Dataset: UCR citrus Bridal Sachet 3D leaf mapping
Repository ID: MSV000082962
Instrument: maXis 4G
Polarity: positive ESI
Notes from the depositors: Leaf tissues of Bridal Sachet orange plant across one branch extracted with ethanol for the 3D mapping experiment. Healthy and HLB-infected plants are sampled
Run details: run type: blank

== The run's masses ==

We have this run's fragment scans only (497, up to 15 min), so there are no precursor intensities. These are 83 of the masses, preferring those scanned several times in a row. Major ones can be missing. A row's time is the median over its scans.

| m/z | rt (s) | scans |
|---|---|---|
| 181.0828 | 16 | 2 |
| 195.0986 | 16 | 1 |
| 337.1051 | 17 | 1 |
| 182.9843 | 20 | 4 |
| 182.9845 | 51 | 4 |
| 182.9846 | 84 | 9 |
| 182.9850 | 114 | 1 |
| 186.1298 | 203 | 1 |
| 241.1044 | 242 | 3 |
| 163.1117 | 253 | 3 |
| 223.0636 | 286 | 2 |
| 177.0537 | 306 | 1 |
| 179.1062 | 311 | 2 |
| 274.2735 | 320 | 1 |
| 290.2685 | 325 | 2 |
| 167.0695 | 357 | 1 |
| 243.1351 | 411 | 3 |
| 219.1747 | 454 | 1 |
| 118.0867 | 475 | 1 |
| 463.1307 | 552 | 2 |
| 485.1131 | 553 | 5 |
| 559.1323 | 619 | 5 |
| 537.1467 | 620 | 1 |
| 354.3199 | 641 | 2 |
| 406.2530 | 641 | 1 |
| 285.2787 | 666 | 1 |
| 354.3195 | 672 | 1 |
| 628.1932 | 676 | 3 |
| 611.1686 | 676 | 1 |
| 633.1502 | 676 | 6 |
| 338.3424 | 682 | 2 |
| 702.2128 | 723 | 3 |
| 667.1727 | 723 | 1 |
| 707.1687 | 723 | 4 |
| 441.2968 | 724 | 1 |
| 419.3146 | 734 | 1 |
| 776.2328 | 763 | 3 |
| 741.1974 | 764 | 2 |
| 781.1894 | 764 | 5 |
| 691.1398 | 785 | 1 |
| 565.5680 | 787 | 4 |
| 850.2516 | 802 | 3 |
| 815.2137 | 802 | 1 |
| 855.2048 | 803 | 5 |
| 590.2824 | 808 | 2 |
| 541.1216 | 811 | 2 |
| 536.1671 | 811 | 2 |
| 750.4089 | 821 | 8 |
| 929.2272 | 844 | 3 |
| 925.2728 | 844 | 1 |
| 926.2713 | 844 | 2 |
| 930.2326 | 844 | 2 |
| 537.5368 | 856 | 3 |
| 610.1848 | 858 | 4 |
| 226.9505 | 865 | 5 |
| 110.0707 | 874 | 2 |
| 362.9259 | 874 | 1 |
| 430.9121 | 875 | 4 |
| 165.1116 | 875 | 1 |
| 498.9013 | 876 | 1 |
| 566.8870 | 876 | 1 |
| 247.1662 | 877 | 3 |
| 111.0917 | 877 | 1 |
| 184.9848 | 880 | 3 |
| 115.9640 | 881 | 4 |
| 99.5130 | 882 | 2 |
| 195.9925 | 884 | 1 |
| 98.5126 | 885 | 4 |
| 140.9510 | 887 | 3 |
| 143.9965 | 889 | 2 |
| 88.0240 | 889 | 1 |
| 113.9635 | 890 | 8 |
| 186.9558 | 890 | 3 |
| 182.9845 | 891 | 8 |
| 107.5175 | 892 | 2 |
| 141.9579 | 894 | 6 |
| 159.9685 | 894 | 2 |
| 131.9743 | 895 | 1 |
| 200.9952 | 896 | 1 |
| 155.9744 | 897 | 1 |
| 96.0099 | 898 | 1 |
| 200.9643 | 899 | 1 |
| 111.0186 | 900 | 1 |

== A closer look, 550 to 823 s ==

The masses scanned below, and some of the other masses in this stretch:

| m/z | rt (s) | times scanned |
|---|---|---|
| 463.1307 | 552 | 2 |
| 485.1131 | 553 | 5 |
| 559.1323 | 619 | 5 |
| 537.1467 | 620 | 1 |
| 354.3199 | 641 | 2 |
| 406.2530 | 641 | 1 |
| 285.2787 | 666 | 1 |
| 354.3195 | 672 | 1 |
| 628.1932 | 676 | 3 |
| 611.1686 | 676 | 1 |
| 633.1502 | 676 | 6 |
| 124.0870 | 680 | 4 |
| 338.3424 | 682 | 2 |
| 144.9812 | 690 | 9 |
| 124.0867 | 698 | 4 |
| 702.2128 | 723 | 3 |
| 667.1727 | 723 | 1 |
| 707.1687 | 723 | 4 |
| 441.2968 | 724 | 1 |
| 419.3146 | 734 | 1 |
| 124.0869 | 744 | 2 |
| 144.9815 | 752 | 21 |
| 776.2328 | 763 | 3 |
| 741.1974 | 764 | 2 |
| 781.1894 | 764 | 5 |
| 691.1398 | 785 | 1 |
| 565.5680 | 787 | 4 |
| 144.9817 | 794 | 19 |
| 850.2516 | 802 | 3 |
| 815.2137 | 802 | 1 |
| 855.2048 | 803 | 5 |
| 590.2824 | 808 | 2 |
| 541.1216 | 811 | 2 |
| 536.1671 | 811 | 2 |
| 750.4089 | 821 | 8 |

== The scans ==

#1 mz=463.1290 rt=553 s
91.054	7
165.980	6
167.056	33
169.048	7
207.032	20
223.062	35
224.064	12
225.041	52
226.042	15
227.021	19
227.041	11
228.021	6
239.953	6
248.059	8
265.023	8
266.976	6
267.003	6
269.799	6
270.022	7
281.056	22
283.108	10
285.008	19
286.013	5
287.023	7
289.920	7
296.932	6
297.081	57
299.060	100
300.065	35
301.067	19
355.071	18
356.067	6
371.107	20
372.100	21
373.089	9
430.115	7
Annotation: Likely siloxane background ion.

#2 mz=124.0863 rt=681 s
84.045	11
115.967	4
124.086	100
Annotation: Best ion formula, uncertain: C6H10N3+. This scan alone may not settle the call.

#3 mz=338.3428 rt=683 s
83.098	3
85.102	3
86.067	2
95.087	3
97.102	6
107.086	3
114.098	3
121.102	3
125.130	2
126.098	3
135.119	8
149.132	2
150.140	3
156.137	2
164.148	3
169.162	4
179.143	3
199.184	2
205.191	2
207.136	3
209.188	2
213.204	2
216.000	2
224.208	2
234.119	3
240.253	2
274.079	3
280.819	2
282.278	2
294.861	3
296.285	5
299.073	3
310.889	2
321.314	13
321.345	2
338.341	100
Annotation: The ion is C22H44NO+. This scan alone may not settle the call.

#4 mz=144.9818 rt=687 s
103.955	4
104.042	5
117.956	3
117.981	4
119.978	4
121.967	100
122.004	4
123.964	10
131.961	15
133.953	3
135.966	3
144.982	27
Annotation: Likely inorganic or metal-containing ion.

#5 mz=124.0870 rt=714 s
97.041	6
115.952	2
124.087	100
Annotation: The ion is C6H10N3+. This scan alone may not settle the call.

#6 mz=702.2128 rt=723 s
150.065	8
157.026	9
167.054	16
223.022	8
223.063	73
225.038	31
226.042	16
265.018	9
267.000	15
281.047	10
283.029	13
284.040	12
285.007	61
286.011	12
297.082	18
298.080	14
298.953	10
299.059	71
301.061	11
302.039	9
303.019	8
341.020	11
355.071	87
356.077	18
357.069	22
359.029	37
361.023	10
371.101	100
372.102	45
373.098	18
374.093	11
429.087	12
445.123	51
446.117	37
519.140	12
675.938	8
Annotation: Likely siloxane background ion.

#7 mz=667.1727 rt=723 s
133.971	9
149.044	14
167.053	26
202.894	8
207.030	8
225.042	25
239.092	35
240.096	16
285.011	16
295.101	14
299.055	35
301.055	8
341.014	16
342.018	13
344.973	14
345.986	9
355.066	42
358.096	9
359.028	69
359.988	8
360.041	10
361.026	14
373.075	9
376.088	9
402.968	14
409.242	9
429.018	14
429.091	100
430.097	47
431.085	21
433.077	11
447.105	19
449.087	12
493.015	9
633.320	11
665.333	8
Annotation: Likely siloxane background ion. This scan alone may not settle the call.

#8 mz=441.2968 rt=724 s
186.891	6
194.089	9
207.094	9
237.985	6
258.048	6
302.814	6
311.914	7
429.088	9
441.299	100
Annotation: Best ion formula, uncertain: C26H42NaO4+. Another ion of the same compound would help confirm this.

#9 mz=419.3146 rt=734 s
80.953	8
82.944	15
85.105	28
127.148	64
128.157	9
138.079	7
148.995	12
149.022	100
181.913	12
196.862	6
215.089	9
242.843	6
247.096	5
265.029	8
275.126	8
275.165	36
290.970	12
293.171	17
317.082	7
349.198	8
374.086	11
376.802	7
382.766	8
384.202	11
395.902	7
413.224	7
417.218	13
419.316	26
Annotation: The ion is C26H43O4+. Class: Benzene and substituted derivatives.
Annotated peaks:
- m/z 127.148 C9H19+
- m/z 149.022 C8H5O3+
- m/z 275.165 C17H23O3+
- m/z 293.171 C17H25O4+
- m/z 419.316 C26H43O4+ (precursor)
Ranked candidates for C26H42O4 [M+H]+:
- 0.14 Diisononyl phthalate, CC(C)CCCCCCOC(=O)c1ccccc1C(=O)OCCCCCCC(C)C
- 0.05 Bis(3,5,5-trimethylhexyl) phthalate, CC(CCOC(=O)c1ccccc1C(=O)OCCC(C)CC(C)(C)C)CC(C)(C)C
- 0.04 Di(2,6-dimethyl-4-heptyl) phthalate, CC(C)CC(CC(C)C)OC(=O)c1ccccc1C(=O)OC(CC(C)C)CC(C)C
- 0.04 Dinonyl phthalate, CCCCCCCCCOC(=O)c1ccccc1C(=O)OCCCCCCCCC
- 0.04 bis(3,4,4-trimethylhexyl) benzene-1,2-dicarboxylate, CCC(C)(C)C(C)CCOC(=O)c1ccccc1C(=O)OCCC(C)C(C)(C)CC
- 0.69 other

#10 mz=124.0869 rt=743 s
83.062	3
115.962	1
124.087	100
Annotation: The ion is C6H10N3+. This scan alone may not settle the call.

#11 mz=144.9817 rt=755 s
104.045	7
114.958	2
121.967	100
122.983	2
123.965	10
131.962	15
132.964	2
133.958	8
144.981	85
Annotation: Likely inorganic or metal-containing ion.

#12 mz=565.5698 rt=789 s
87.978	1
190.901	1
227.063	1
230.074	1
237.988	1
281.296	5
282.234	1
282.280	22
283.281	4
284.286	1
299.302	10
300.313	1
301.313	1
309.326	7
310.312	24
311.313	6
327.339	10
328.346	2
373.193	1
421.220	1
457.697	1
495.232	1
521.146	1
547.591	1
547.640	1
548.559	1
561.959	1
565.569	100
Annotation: Likely N-[2-(hexadecanoylamino)ethyl]octadecanamide, CCCCCCCCCCCCCCCCCC(=O)NCCNC(=O)CCCCCCCCCCCCCCC or a close isomer (C36H72N2O2, [M+H]+). Class: Fatty Acyls.
Annotated peaks:
- m/z 281.296 C18H37N2+
- m/z 282.280 C18H36NO+
- m/z 299.302 C18H39N2O+
- m/z 309.326 C20H41N2+
- m/z 310.312 C20H40NO+
- m/z 327.339 C20H43N2O+
- m/z 565.569 C36H73N2O2+ (precursor)

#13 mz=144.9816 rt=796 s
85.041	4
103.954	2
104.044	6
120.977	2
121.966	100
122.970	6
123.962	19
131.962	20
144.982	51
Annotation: Likely inorganic or metal-containing ion.

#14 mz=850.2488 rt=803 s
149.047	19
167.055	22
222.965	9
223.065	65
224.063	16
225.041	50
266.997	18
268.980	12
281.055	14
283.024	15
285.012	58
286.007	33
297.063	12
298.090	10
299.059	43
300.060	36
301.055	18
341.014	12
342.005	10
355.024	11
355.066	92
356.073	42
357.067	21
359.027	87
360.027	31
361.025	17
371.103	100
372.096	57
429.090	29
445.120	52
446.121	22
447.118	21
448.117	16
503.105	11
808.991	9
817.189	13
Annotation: Likely siloxane background ion.

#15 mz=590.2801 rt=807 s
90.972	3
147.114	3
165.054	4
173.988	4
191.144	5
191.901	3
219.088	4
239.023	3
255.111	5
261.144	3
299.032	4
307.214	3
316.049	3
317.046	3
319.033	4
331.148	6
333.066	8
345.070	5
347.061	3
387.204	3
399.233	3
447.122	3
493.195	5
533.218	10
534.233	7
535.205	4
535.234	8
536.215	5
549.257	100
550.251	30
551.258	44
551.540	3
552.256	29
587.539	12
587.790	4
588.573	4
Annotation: Tentative formulas, best first: C27H44NO13+ 0.30.

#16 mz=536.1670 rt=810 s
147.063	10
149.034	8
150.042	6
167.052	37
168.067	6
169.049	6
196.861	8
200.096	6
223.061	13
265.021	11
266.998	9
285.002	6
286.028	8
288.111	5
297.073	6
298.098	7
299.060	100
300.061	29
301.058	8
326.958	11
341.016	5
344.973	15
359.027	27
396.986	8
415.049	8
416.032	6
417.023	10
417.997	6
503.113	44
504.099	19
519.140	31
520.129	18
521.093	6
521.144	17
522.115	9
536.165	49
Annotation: Likely siloxane background ion. This scan alone may not settle the call.

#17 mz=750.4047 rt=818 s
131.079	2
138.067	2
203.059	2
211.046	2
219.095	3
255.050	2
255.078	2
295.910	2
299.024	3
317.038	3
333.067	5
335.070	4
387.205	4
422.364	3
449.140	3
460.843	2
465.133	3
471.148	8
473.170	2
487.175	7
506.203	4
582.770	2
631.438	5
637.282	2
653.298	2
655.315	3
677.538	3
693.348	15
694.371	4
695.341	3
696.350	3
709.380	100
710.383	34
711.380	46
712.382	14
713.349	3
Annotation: Tentative formulas, best first: C39H60NO13+ 0.20.

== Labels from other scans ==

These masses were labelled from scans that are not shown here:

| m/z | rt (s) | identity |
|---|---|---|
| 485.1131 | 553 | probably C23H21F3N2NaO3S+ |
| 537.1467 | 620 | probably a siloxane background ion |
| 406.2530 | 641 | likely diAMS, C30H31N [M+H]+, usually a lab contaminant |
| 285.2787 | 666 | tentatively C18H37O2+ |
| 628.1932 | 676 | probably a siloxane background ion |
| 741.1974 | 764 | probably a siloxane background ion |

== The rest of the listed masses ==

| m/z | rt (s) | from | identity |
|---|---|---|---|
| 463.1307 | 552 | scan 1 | probably a siloxane background ion |
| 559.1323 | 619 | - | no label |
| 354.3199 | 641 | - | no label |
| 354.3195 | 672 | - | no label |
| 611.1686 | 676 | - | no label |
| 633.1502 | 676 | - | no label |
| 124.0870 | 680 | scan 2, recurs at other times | tentatively C6H10N3+ (perhaps background, or a peak's tail) |
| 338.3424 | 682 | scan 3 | probably C22H44NO+ |
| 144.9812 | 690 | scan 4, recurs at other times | probably an inorganic or metal-containing ion (perhaps background, or a peak's tail) |
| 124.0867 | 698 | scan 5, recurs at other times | probably C6H10N3+ (perhaps background, or a peak's tail) |
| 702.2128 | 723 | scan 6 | probably a siloxane background ion |
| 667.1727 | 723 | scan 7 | probably a siloxane background ion |
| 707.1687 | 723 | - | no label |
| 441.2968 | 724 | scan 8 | tentatively C26H42NaO4+ |
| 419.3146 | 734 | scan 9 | C26H43O4+ |
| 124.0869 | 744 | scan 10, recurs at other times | probably C6H10N3+ (perhaps background, or a peak's tail) |
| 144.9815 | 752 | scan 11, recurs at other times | probably an inorganic or metal-containing ion (perhaps background, or a peak's tail) |
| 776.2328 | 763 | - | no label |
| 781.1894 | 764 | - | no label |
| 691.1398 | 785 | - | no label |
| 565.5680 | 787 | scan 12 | likely N-[2-(hexadecanoylamino)ethyl]octadecanamide or an isomer, C36H72N2O2 [M+H]+, usually a lab contaminant |
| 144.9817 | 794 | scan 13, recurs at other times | probably an inorganic or metal-containing ion (perhaps background, or a peak's tail) |
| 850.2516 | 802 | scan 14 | probably a siloxane background ion |
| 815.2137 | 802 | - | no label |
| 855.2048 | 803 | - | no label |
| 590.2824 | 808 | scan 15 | no label |
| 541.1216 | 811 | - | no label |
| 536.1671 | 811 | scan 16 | probably a siloxane background ion |
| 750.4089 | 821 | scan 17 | no label |